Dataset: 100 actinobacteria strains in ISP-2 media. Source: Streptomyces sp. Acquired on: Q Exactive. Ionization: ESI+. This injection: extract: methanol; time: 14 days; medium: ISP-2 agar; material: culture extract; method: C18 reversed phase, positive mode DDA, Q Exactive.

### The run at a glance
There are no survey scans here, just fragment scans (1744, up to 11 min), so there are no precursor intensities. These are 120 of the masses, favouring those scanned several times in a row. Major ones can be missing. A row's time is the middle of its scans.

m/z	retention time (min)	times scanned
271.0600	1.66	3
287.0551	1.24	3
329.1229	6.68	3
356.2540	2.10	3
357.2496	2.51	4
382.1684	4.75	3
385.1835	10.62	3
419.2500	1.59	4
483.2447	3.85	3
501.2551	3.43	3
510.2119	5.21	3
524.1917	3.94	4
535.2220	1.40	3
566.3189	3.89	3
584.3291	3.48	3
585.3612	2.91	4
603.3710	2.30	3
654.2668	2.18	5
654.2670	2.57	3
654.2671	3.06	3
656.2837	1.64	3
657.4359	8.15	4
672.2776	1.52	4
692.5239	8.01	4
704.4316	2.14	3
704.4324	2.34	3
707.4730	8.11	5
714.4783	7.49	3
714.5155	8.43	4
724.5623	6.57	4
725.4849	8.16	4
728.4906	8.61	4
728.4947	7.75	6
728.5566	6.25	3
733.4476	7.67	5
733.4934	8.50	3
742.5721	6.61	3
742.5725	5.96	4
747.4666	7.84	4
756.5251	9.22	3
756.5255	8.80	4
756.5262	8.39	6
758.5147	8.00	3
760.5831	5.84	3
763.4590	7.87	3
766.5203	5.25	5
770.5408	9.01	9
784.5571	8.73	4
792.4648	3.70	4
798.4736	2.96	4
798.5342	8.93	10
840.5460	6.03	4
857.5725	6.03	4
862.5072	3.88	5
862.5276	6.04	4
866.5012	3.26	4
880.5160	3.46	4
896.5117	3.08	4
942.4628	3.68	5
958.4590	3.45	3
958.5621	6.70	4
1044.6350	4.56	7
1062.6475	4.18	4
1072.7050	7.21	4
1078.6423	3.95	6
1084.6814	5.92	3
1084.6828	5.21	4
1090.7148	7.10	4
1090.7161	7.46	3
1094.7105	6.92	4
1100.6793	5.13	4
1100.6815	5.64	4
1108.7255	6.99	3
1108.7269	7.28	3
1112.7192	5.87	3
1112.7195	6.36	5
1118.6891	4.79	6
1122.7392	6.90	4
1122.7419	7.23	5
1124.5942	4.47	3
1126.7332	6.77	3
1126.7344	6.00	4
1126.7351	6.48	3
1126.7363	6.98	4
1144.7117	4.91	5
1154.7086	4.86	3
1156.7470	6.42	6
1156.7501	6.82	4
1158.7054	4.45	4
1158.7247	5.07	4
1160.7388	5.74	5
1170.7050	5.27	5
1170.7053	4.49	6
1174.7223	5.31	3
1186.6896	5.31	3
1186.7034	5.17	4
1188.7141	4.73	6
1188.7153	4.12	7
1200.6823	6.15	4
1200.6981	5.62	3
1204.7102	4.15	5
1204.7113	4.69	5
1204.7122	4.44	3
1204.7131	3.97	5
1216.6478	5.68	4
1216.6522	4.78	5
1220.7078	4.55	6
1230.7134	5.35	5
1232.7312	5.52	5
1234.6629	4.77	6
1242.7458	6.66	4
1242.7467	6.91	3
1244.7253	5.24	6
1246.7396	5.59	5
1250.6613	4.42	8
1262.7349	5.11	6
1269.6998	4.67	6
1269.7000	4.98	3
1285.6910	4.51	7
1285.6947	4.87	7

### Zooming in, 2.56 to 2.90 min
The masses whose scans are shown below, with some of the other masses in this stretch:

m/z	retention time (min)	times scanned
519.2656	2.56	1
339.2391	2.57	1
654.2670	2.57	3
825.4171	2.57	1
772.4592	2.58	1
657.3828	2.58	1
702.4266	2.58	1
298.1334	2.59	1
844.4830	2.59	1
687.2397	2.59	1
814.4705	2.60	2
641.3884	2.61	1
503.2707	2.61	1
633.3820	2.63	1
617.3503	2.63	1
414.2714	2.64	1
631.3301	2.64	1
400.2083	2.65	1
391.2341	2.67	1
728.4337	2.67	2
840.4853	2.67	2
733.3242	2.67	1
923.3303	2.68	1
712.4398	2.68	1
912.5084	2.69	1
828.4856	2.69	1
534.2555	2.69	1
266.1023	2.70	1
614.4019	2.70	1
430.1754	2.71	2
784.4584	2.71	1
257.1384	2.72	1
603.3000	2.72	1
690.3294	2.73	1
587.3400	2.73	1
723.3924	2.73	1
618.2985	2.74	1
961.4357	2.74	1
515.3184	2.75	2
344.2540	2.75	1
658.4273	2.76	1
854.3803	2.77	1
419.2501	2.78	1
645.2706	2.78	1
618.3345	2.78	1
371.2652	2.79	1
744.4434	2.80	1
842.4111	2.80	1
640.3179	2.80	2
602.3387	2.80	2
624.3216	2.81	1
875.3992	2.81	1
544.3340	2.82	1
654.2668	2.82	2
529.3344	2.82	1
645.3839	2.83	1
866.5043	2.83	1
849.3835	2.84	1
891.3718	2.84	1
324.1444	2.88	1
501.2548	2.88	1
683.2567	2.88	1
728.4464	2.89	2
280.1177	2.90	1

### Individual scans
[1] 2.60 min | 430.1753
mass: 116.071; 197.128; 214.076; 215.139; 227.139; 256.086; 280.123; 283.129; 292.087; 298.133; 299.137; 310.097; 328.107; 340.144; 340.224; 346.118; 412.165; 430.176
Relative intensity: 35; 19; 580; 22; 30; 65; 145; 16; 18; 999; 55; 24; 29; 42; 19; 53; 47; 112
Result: Losses from the precursor: C5H8O4 to 298.133.

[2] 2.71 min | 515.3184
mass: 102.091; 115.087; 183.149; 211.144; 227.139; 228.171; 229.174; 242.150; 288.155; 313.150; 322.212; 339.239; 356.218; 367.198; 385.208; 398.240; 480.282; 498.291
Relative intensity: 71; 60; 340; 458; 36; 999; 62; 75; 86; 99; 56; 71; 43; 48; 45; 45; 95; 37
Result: Ion C23H43N6O7+, likely [M+H]+ of C23H42N6O7; structure open. (p = 0.82). Likely class: Polypeptides.
Peak formulas, by exact mass: 102.091 = C5H12NO+ | 115.087 = C5H11N2O+ | 183.149 = C10H19N2O+ | 211.144 = C11H19N2O2+ | 228.171 = C11H22N3O2+ | 242.150 = C11H20N3O3+ | 288.155 = C12H22N3O5+ | 313.150 = C13H21N4O5+ | 322.212 = C17H28N3O3+ (C6H15N3O4 lost) | 356.218 = C17H30N3O5+ (C6H13N3O2 lost) | 367.198 = C17H27N4O5+ (C6H16N2O2 lost) | 385.208 = C17H29N4O6+ (C6H14N2O lost) | 398.240 = C18H32N5O5+ (C5H11NO2 lost) | 480.282 = C23H38N5O6+ (H2O + NH3 lost)

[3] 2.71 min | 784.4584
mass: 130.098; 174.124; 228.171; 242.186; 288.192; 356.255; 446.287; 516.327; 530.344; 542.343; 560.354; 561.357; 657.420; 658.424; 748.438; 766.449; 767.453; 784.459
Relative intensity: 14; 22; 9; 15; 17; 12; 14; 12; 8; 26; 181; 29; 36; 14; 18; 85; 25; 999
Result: Losses from the precursor: H2O to 766.449. By mass alone: 174.124 C7H16N3O2+, 130.098 C5H12N3O+.

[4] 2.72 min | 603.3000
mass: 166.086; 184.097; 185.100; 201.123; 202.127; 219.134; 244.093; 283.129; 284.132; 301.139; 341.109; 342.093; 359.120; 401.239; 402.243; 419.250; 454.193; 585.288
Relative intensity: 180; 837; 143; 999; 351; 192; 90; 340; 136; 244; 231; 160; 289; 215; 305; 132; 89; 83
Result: Not annotated.

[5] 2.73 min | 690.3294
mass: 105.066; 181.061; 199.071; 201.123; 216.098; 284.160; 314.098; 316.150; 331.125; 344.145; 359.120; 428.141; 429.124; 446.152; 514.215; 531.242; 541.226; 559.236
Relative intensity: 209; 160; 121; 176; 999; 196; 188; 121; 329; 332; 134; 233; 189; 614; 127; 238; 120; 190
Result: By mass alone: 105.066 C3H9N2O2+.

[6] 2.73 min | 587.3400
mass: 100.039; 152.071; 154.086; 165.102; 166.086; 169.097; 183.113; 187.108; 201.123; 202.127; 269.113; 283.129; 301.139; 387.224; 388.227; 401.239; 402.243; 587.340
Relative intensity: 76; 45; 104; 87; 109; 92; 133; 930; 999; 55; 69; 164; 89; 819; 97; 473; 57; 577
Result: [M+H]+, C26H46N6O9, O=C1CCC(=O)N(O)CCCCCNC(=O)CCC(=O)N(O)CCCCNC(=O)CCC(=O)N(O)CCCCCN1, desmethylenylnocardamine [level 2]. (Macrolactams).
Peak formulas, by exact mass: 100.039 = C4H6NO2+ | 152.071 = C8H10NO2+ | 154.086 = C8H12NO2+ | 165.102 = C9H13N2O+ | 166.086 = C9H12NO2+ | 169.097 = C8H13N2O2+ | 183.113 = C9H15N2O2+ | 187.108 = C8H15N2O3+ | 201.123 = C9H17N2O3+ | 269.113 = C12H17N2O5+ | 283.129 = C13H19N2O5+ | 301.139 = C13H21N2O6+ | 387.224 = C17H31N4O6+ | 401.239 = C18H33N4O6+ (C8H14N2O3 lost) | 587.340 = precursor

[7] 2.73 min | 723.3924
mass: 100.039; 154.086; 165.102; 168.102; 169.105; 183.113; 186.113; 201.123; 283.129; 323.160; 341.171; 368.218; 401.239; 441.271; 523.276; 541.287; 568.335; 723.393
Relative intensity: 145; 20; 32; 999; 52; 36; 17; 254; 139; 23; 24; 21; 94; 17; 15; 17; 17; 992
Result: By mass alone: 100.039 C4H6NO2+. Tentative formulas, best first: C33H59N2O15+, score 0.09.

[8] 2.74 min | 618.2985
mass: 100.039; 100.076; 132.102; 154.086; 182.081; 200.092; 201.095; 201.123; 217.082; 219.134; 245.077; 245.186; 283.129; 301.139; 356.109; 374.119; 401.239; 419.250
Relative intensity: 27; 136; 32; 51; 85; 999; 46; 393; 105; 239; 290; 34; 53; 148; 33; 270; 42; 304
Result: By mass alone: 154.086 C8H12NO2+, 100.076 C5H10NO+.

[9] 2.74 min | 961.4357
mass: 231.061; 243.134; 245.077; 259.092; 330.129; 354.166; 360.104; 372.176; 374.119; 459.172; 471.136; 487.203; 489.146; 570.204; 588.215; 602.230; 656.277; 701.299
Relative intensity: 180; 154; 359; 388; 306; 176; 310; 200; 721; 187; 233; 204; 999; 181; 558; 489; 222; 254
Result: Ion formula probably C40H65N8O19+. (p = 0.61).
Peak formulas, by exact mass: 231.061 = C8H11N2O6+ | 243.134 = C11H19N2O4+ | 245.077 = C9H13N2O6+ | 259.092 = C10H15N2O6+ | 330.129 = C13H20N3O7+ | 372.176 = C16H26N3O7+

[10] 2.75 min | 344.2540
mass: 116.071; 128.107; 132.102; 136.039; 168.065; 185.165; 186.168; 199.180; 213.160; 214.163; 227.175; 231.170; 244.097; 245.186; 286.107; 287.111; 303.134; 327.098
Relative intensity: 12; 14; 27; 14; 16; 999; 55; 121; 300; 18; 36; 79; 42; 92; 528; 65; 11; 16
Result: Ion C17H34N3O4+, likely [M+H]+ of C17H33N3O4; structure open. (p = 0.88).
Peak formulas, by exact mass: 185.165 = C10H21N2O+ (C7H13NO3 lost) | 199.180 = C11H23N2O+ (C6H11NO3 lost) | 213.160 = C11H21N2O2+ (C6H13NO2 lost) | 231.170 = C11H23N2O3+ (C6H11NO lost) | 245.186 = C12H25N2O3+ (C5H9NO lost)
Ranked candidates for C17H33N3O4 [M+H]+: 31% Val-Ile-Ile, CCC(C)C(NC(=O)C(NC(=O)C(N)C(C)C)C(C)CC)C(=O)O | 9% Val-Leu-Ile, CCC(C)C(NC(=O)C(CC(C)C)NC(=O)C(N)C(C)C)C(=O)O | 8% Val-Ile-Leu, CCC(C)C(NC(=O)C(N)C(C)C)C(=O)NC(CC(C)C)C(=O)O | 6% Ile-Val-Ile, CCC(C)C(N)C(=O)NC(C(=O)NC(C(=O)O)C(C)CC)C(C)C | 6% Leu-Val-Leu, CC(C)CC(N)C(=O)NC(C(=O)NC(CC(C)C)C(=O)O)C(C)C | 40% not listed

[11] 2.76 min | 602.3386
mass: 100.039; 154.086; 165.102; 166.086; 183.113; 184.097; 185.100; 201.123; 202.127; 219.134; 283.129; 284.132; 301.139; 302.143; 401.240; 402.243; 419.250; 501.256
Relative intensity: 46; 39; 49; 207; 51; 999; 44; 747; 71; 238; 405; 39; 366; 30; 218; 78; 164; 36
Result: [M+H]+ of C27H47N5O10; a weak lead is O=C1CCC(=O)N(O)CCCCCNC(=O)CCC(=O)N(O)CCCCCOC(=O)CCC(=O)N(O)CCCCCN1 or something close to it. (p = 0.52).
Peak formulas, by exact mass: 100.039 = C4H6NO2+ | 165.102 = C9H13N2O+ | 166.086 = C9H12NO2+ | 183.113 = C9H15N2O2+ | 184.097 = C9H14NO3+ | 201.123 = C9H17N2O3+ | 219.134 = C9H19N2O4+ | 283.129 = C13H19N2O5+ | 301.139 = C13H21N2O6+ | 419.250 = C18H35N4O7+ (C9H13NO3 lost)
Ranked candidates for C27H47N5O10 [M+H]+: 28% O=C1CCC(=O)N(O)CCCCCNC(=O)CCC(=O)N(O)CCCCCOC(=O)CCC(=O)N(O)CCCCCN1 | 72% not listed

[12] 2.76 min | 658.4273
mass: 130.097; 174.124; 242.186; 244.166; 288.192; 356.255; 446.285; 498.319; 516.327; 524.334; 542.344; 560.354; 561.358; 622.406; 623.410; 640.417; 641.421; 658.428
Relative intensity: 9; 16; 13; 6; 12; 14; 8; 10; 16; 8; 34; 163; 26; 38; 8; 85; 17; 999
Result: Losses from the precursor: H2O to 640.417, 2 H2O to 622.406. By mass alone: 174.124 C7H16N3O2+, 130.097 C5H12N3O+.

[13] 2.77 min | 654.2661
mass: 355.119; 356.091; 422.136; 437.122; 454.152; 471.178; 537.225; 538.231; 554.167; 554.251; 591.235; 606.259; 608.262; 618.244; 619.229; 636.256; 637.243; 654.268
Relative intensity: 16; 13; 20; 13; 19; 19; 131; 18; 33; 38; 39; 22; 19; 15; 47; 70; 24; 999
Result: Losses from the precursor: H2O to 636.256, H2O + NH3 to 619.229, 2 H2O to 618.244, CH2O2 to 608.262. Tentative formulas, best first: C36H41NNaO9+, score 0.22.

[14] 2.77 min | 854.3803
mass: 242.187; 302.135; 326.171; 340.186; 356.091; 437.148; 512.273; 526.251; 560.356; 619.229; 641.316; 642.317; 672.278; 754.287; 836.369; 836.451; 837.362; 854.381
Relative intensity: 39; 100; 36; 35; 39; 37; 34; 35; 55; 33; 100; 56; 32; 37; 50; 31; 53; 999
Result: Losses from the precursor: H2O to 836.369.

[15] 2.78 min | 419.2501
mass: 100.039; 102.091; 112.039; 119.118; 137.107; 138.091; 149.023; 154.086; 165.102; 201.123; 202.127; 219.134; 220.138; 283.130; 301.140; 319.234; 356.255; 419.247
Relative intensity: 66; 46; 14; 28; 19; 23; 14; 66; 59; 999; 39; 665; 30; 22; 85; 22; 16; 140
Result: [M+H]+ of C18H34N4O7; a weak lead is bisucaberin B, NCCCCCN(O)C(=O)CCC(=O)NCCCCCN(O)C(=O)CCC(=O)O or something close to it. (p = 0.52). Likely class: Fatty Acyls.
Peak formulas, by exact mass: 100.039 = C4H6NO2+ | 102.091 = C5H12NO+ | 154.086 = C8H12NO2+ | 165.102 = C9H13N2O+ | 201.123 = C9H17N2O3+ | 219.134 = C9H19N2O4+ | 301.140 = C13H21N2O6+ (C5H14N2O lost) | 419.247 = precursor
Ranked candidates for C18H34N4O7 [M+H]+: 31% bisucaberin B, NCCCCCN(O)C(=O)CCC(=O)NCCCCCN(O)C(=O)CCC(=O)O | 69% not listed

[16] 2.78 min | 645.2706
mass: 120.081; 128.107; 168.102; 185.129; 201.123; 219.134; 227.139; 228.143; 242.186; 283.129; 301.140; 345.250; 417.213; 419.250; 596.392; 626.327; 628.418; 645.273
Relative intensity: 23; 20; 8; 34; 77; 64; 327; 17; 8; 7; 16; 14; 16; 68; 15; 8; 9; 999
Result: By mass alone: 128.107 C7H14NO+, 120.081 C8H10N+.

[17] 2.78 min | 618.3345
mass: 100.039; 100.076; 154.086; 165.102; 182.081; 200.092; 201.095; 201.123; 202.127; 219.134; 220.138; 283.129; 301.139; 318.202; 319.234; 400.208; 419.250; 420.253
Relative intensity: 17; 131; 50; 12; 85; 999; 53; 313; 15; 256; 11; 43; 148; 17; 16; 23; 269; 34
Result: Ion C27H48N5O11+, likely [M+H]+ of C27H47N5O11; structure open. (p = 0.97). Likely class: Fatty Acyls.
Peak formulas, by exact mass: 100.076 = C5H10NO+ | 154.086 = C8H12NO2+ | 182.081 = C9H12NO3+ | 200.092 = C9H14NO4+ | 201.123 = C9H17N2O3+ | 219.134 = C9H19N2O4+ | 283.129 = C13H19N2O5+ | 301.139 = C13H21N2O6+ | 419.250 = C18H35N4O7+ (C9H13NO4 lost)

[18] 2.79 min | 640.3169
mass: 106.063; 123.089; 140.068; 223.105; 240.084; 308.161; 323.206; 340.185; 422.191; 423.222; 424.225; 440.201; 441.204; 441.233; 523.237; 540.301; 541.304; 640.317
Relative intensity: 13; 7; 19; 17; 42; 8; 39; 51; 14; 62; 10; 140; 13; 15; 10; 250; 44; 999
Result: Elutes with scan 17, and the two masses fit one molecule, C27H47N5O11, as [M+H]+ there and [M+Na]+ here. That would make the ion C27H47N5NaO11+.
Peak formulas, by exact mass: 106.063 = C5H9NNa+ | 140.068 = C5H11NNaO2+ | 223.105 = C9H16N2NaO3+ | 240.084 = C9H15NNaO5+ | 340.185 = C14H27N3NaO5+ | 540.301 = C23H43N5NaO8+ (C4H4O3 lost) | 640.317 = precursor

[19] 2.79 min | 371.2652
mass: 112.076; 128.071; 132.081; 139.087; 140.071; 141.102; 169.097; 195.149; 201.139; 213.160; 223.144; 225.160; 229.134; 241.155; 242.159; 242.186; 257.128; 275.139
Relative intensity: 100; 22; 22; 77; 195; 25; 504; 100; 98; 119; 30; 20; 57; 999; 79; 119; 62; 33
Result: Ion formula probably C18H35N4O4+. (p = 0.84).
Peak formulas, by exact mass: 112.076 = C6H10NO+ | 139.087 = C7H11N2O+ | 140.071 = C7H10NO2+ | 169.097 = C8H13N2O2+ | 195.149 = C11H19N2O+ (C7H16N2O3 lost) | 201.139 = C13H17N2+ | 213.160 = C11H21N2O2+ (C7H14N2O2 lost) | 241.155 = C12H21N2O3+ (C6H14N2O lost) | 242.186 = C12H24N3O2+ (C6H11NO2 lost)

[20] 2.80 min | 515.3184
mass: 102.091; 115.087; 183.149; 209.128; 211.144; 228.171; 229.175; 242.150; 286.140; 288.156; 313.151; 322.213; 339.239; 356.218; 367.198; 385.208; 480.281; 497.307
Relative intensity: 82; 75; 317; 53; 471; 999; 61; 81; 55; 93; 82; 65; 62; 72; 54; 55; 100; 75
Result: Ion C23H43N6O7+, likely [M+H]+ of C23H42N6O7; structure open. (p = 0.81). Likely class: Polypeptides.
Peak formulas, by exact mass: 102.091 = C5H12NO+ | 115.087 = C5H11N2O+ | 183.149 = C10H19N2O+ | 209.128 = C11H17N2O2+ | 211.144 = C11H19N2O2+ | 228.171 = C11H22N3O2+ | 242.150 = C11H20N3O3+ | 286.140 = C12H20N3O5+ | 288.156 = C12H22N3O5+ | 313.151 = C13H21N4O5+ | 322.213 = C17H28N3O3+ (C6H15N3O4 lost) | 356.218 = C17H30N3O5+ (C6H13N3O2 lost) | 367.198 = C17H27N4O5+ (C6H16N2O2 lost) | 385.208 = C17H29N4O6+ (C6H14N2O lost) | 480.281 = C23H38N5O6+ (H2O + NH3 lost) | 497.307 = C23H41N6O6+ (H2O lost)

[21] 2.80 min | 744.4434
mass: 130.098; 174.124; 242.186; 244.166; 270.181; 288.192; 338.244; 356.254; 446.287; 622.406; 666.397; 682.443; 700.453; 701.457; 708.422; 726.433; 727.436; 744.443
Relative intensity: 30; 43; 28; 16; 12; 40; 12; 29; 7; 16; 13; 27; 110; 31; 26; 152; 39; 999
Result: Ion formula probably C40H62N3O10+. (p = 0.51).
Peak formulas, by exact mass: 130.098 = C5H12N3O+ | 174.124 = C7H16N3O2+ | 242.186 = C12H24N3O2+ | 244.166 = C11H22N3O3+ | 270.181 = C13H24N3O3+ | 288.192 = C13H26N3O4+ | 338.244 = C18H32N3O3+ | 356.254 = C18H34N3O4+ | 446.287 = C21H40N3O7+ | 622.406 = C33H56N3O8+ (C7H6O2 lost) | 666.397 = C34H56N3O10+ (C6H6 lost) | 682.443 = C39H60N3O7+ (CH2O3 lost) | 700.453 = C39H62N3O8+ (CO2 lost) | 708.422 = C40H58N3O8+ (2 H2O lost) | 726.433 = C40H60N3O9+ (H2O lost) | 744.443 = precursor

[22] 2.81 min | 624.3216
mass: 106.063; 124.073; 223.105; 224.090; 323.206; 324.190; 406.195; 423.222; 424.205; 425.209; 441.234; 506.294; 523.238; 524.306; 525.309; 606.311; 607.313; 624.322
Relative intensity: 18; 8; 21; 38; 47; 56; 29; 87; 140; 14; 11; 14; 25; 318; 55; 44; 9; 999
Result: Elutes with scan 11, and the two masses fit one molecule, C27H47N5O10, as [M+H]+ there and [M+Na]+ here. That would make the ion C27H47N5NaO10+.
Peak formulas, by exact mass: 106.063 = C5H9NNa+ | 223.105 = C9H16N2NaO3+ | 224.090 = C9H15NNaO4+ | 324.190 = C14H27N3NaO4+ | 406.195 = C18H29N3NaO6+ | 524.306 = C23H43N5NaO7+ (C4H4O3 lost) | 606.311 = C27H45N5NaO9+ (H2O lost) | 624.322 = precursor
Ranked candidates for C27H47N5O10 [M+Na]+: 46% O=C1CCC(=O)N(O)CCCCCNC(=O)CCC(=O)N(O)CCCCCOC(=O)CCC(=O)N(O)CCCCCN1 | 54% not listed

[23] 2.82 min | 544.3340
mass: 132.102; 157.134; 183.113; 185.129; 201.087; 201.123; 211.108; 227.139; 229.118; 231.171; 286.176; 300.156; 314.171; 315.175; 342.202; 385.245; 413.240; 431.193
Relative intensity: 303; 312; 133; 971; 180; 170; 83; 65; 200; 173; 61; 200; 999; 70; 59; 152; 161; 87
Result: Ion formula probably C25H46N5O8+. (p = 0.81).
Peak formulas, by exact mass: 132.102 = C6H14NO2+ | 157.134 = C8H17N2O+ | 183.113 = C9H15N2O2+ | 185.129 = C9H17N2O2+ | 201.087 = C8H13N2O4+ | 201.123 = C9H17N2O3+ | 211.108 = C10H15N2O3+ | 227.139 = C11H19N2O3+ | 229.118 = C10H17N2O4+ | 231.171 = C11H23N2O3+ | 286.176 = C13H24N3O4+ | 300.156 = C13H22N3O5+ | 314.171 = C14H24N3O5+ | 342.202 = C16H28N3O5+ | 385.245 = C18H33N4O5+ (C7H13NO3 lost) | 413.240 = C19H33N4O6+ (C6H13NO2 lost)

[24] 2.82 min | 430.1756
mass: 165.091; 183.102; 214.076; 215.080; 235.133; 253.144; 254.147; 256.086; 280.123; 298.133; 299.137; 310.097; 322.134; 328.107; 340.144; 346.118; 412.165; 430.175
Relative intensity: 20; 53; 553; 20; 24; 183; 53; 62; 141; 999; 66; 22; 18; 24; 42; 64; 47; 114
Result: Losses from the precursor: C5H8O4 to 298.133.

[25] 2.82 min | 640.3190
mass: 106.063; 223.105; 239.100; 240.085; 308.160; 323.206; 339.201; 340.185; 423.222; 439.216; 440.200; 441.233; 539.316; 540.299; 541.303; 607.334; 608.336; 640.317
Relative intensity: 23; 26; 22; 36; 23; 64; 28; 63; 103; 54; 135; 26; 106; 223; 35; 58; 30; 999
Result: Comes out with scan 17, and the two masses fit one molecule, C27H47N5O11, as [M+H]+ there and [M+Na]+ here. That would make the ion C27H47N5NaO11+.
Peak formulas, by exact mass: 106.063 = C5H9NNa+ | 223.105 = C9H16N2NaO3+ | 239.100 = C9H16N2NaO4+ | 308.160 = C15H22N3O4+ | 340.185 = C14H27N3NaO5+ | 540.299 = C23H43N5NaO8+ (C4H4O3 lost) | 640.317 = precursor

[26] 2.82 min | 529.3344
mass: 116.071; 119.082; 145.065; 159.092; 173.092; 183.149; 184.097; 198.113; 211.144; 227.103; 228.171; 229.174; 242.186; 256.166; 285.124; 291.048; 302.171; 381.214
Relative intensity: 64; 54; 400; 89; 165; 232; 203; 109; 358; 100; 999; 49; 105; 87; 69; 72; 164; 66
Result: Ion formula probably C24H45N6O7+. (p = 0.53).
Peak formulas, by exact mass: 116.071 = C5H10NO2+ | 119.082 = C4H11N2O2+ | 145.065 = C10H9O+ | 159.092 = C10H11N2+ | 173.092 = C7H13N2O3+ | 183.149 = C10H19N2O+ | 184.097 = C9H14NO3+ | 198.113 = C10H16NO3+ | 211.144 = C11H19N2O2+ | 227.103 = C10H15N2O4+ | 228.171 = C11H22N3O2+ | 242.186 = C12H24N3O2+ | 256.166 = C12H22N3O3+ | 285.124 = C16H17N2O3+ | 302.171 = C13H24N3O5+ | 381.214 = C18H29N4O5+ (C6H16N2O2 lost)

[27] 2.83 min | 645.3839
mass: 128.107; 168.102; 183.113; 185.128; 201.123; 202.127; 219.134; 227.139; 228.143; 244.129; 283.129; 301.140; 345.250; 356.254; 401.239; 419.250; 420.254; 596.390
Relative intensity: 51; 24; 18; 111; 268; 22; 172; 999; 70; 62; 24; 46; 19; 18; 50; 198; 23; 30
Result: Ion C29H53N6O10+, likely [M+H]+ of C29H52N6O10; structure open. (p = 0.96). Likely class: Fatty Acyls.
Peak formulas, by exact mass: 128.107 = C7H14NO+ | 185.128 = C9H17N2O2+ | 201.123 = C9H17N2O3+ | 219.134 = C9H19N2O4+ | 227.139 = C11H19N2O3+ | 244.129 = C10H18N3O4+ | 301.140 = C13H21N2O6+ | 419.250 = C18H35N4O7+
Ranked candidates for C29H52N6O10 [M+H]+: 22% CC(=O)NCCCCCNC(=O)CCC(=O)N(O)CCCCCNC(=O)CCC(=O)N(O)CCCCCNC(=O)CCC(=O)O (in silico) | 5% CC(=O)N(O)CCCCCNC(=O)CCC(=O)N(O)CCCCCNC(=O)CCC(=O)N(O)CCCCCNC(=O)CCC=O | 73% not listed

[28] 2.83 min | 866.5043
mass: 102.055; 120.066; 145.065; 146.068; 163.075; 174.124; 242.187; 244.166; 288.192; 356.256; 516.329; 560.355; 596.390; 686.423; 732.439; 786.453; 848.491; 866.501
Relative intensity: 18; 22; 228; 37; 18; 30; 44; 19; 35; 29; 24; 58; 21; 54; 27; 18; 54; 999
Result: By mass alone: 174.124 C7H16N3O2+, 120.066 C4H10NO3+, 102.055 C4H8NO2+.

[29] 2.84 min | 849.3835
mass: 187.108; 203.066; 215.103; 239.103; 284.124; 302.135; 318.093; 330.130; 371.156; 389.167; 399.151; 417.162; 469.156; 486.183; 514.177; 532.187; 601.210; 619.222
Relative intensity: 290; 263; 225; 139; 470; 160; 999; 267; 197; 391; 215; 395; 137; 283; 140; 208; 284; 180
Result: No confident match or formula.

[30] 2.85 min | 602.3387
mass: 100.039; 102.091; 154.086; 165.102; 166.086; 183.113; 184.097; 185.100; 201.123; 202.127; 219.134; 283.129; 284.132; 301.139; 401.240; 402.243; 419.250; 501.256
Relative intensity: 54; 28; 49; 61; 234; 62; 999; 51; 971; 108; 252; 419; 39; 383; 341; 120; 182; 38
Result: [M+H]+ of C27H47N5O10; a weak lead is O=C1CCC(=O)N(O)CCCCCNC(=O)CCC(=O)N(O)CCCCCOC(=O)CCC(=O)N(O)CCCCCN1 or something close to it. (p = 0.52).
Peak formulas, by exact mass: 100.039 = C4H6NO2+ | 154.086 = C8H12NO2+ | 165.102 = C9H13N2O+ | 166.086 = C9H12NO2+ | 183.113 = C9H15N2O2+ | 184.097 = C9H14NO3+ | 201.123 = C9H17N2O3+ | 219.134 = C9H19N2O4+ | 283.129 = C13H19N2O5+ | 301.139 = C13H21N2O6+ | 419.250 = C18H35N4O7+ (C9H13NO3 lost)
Ranked candidates for C27H47N5O10 [M+H]+: 28% O=C1CCC(=O)N(O)CCCCCNC(=O)CCC(=O)N(O)CCCCCOC(=O)CCC(=O)N(O)CCCCCN1 | 72% not listed

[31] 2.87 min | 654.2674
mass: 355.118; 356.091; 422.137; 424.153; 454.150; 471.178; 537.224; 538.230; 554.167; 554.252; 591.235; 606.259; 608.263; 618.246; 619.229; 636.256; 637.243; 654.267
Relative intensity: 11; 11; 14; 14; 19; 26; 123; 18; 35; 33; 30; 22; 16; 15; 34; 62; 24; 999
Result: Losses from the precursor: NH3 to 637.243, H2O to 636.256, H2O + NH3 to 619.229, CH2O2 to 608.263. Tentative formulas, best first: C33H40N3O11+, score 0.16.

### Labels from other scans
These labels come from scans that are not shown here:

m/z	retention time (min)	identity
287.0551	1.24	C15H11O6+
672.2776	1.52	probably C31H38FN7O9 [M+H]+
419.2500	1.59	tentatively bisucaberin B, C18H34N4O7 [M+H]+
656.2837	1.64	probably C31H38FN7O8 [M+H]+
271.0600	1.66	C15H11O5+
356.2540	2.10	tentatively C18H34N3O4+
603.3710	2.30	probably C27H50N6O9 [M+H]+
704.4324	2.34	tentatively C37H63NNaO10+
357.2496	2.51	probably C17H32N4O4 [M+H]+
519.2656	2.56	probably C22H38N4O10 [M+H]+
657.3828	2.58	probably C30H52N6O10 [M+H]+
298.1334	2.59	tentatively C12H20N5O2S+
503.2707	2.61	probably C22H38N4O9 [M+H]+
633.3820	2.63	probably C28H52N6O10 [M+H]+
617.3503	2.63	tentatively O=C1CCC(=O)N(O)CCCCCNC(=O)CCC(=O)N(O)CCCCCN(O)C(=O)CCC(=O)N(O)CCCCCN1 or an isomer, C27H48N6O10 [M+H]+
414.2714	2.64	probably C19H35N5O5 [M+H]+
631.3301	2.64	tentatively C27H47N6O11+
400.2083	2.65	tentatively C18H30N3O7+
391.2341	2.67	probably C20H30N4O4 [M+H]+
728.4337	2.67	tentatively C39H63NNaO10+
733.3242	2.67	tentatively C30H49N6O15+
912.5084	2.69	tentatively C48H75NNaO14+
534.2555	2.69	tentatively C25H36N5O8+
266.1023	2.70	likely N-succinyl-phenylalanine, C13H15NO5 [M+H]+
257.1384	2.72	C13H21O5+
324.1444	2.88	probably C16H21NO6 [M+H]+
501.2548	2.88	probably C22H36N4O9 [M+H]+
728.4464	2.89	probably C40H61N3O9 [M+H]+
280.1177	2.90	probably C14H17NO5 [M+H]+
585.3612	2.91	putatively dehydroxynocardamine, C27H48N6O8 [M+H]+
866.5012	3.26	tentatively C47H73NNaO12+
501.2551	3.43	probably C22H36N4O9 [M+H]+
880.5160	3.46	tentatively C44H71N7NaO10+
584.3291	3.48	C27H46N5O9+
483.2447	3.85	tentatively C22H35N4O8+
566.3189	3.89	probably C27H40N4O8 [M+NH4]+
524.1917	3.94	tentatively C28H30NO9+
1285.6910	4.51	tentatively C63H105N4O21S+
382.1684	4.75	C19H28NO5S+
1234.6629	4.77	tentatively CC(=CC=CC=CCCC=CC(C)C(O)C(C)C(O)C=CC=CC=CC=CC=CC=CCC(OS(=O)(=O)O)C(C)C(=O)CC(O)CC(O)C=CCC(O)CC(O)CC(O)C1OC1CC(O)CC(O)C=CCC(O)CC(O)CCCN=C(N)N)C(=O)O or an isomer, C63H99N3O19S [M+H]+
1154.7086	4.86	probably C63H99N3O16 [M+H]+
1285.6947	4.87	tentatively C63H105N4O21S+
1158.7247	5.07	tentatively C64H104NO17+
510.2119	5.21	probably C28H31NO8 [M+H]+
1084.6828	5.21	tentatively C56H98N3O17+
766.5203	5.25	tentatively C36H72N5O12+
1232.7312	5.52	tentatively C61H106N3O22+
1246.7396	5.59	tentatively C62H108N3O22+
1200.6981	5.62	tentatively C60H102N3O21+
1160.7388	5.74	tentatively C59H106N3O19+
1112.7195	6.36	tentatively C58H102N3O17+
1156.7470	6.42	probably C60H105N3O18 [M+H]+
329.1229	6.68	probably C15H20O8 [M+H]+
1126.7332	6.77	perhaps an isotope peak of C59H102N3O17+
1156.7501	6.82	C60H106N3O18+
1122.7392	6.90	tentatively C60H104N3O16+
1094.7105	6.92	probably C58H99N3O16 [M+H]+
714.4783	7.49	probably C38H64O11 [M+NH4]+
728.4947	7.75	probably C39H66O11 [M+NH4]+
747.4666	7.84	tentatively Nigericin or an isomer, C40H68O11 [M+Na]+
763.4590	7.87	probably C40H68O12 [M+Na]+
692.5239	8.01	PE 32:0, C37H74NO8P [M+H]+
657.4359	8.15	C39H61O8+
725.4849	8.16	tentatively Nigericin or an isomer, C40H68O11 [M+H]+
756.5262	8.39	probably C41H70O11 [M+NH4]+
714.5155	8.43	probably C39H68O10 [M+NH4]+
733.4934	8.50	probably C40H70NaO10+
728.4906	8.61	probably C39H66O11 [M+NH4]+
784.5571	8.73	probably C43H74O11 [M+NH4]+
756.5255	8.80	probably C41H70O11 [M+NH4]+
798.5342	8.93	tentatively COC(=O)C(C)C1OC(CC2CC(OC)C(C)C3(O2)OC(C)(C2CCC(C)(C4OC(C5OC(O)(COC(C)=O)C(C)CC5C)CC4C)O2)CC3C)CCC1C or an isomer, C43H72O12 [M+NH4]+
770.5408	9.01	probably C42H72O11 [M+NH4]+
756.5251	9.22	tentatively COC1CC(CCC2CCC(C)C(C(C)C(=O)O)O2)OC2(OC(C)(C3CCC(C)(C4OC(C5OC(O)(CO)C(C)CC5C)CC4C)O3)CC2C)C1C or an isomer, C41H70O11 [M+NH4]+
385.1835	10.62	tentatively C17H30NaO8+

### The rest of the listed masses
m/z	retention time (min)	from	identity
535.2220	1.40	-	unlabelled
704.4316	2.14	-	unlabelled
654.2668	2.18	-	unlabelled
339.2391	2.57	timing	probably [M+H-H2O]+ of the molecule that gives 357.2496 (C17H32N4O4)
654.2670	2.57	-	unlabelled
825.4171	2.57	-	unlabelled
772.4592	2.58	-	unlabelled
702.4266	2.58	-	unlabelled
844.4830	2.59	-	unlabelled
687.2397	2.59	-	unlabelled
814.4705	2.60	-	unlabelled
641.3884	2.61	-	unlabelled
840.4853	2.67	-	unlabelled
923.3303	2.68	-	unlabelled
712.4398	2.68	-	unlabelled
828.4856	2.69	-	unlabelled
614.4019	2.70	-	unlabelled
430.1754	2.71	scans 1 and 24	unlabelled
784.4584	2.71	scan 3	unlabelled
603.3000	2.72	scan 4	unlabelled
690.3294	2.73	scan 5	unlabelled
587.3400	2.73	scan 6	putatively desmethylenylnocardamine, C26H46N6O9 [M+H]+
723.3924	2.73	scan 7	unlabelled
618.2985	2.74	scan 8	unlabelled
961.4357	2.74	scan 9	tentatively C40H65N8O19+
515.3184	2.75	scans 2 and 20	probably C23H42N6O7 [M+H]+
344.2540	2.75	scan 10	probably C17H33N3O4 [M+H]+
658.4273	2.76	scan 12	unlabelled
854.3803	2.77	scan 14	unlabelled
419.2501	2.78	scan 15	tentatively bisucaberin B or an isomer, C18H34N4O7 [M+H]+
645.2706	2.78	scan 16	unlabelled
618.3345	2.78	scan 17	probably C27H47N5O11 [M+H]+
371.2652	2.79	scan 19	tentatively C18H35N4O4+
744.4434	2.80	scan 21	tentatively C40H62N3O10+
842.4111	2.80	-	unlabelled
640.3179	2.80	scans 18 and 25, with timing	probably [M+Na]+ of the molecule that gives 618.3345 (C27H47N5O11)
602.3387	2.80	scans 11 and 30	tentatively O=C1CCC(=O)N(O)CCCCCNC(=O)CCC(=O)N(O)CCCCCOC(=O)CCC(=O)N(O)CCCCCN1 or an isomer, C27H47N5O10 [M+H]+
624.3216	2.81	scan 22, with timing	probably [M+Na]+ of the molecule that gives 602.3387 (C27H47N5O10)
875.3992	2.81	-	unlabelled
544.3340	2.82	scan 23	tentatively C25H46N5O8+
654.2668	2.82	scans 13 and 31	unlabelled
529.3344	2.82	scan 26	tentatively C24H45N6O7+
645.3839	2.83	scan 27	probably C29H52N6O10 [M+H]+
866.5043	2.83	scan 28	unlabelled
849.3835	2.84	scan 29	unlabelled
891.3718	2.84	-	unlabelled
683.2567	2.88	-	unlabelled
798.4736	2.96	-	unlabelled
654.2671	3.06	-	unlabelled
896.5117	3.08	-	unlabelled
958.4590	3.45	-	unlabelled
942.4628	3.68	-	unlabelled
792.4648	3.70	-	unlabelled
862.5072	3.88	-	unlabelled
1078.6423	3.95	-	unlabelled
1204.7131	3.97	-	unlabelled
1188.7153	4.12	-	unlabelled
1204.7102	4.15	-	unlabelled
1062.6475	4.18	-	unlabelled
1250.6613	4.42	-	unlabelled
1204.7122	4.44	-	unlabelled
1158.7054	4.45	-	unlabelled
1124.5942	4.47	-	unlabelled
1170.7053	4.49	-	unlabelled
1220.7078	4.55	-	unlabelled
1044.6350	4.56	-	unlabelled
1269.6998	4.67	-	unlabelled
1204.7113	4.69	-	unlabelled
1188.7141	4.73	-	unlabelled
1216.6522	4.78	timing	probably [M+H-H2O]+ of the molecule that gives 1234.6629 (C63H99N3O19S)
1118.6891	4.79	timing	probably [M+H-2H2O]+ of the molecule that gives 1154.7086 (C63H99N3O16)
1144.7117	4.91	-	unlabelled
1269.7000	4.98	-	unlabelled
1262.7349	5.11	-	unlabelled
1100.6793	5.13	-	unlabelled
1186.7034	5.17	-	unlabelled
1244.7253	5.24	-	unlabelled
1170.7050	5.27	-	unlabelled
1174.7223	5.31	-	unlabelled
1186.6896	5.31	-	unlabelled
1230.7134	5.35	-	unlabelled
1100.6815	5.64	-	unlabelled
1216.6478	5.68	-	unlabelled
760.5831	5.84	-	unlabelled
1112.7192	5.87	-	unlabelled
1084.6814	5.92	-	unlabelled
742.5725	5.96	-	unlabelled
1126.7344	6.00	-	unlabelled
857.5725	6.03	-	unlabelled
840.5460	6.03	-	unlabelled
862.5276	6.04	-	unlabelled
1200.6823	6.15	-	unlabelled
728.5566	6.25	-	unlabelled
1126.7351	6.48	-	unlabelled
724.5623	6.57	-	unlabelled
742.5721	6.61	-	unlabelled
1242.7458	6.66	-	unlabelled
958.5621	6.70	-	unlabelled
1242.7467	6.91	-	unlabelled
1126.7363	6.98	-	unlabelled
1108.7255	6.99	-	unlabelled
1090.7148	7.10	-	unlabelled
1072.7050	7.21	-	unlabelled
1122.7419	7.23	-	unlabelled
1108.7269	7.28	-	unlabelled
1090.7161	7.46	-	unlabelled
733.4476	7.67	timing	probably [M+Na]+ of the molecule that gives 728.4947 (C39H66O11)
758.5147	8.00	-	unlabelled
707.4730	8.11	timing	probably [M+H-H2O]+ of the molecule that gives 725.4849 (tentatively Nigericin or an isomer)

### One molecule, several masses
- At 2.51 min, 2 masses probably come from one molecule, C17H32N4O4: 357.2496 [M+H]+ and 339.2391 [M+H-H2O]+.
- At 2.78 min, 2 masses probably come from one molecule, C27H47N5O11: 618.3345 [M+H]+ and 640.3179 [M+Na]+.
- At 2.80 min, 2 masses probably come from one molecule, tentatively O=C1CCC(=O)N(O)CCCCCNC(=O)CCC(=O)N(O)CCCCCOC(=O)CCC(=O)N(O)CCCCCN1 or an isomer (C27H47N5O10): 602.3387 [M+H]+ and 624.3216 [M+Na]+.
- At 4.77 min, 2 masses probably come from one molecule, tentatively CC(=CC=CC=CCCC=CC(C)C(O)C(C)C(O)C=CC=CC=CC=CC=CC=CCC(OS(=O)(=O)O)C(C)C(=O)CC(O)CC(O)C=CCC(O)CC(O)CC(O)C1OC1CC(O)CC(O)C=CCC(O)CC(O)CCCN=C(N)N)C(=O)O or an isomer (C63H99N3O19S): 1234.6629 [M+H]+ and 1216.6522 [M+H-H2O]+.
- At 4.86 min, 2 masses probably come from one molecule, C63H99N3O16: 1154.7086 [M+H]+ and 1118.6891 [M+H-2H2O]+.
- At 7.75 min, 2 masses probably come from one molecule, C39H66O11: 728.4947 [M+NH4]+ and 733.4476 [M+Na]+.
- At 8.16 min, 2 masses probably come from one molecule, tentatively Nigericin or an isomer (C40H68O11): 725.4849 [M+H]+ and 707.4730 [M+H-H2O]+.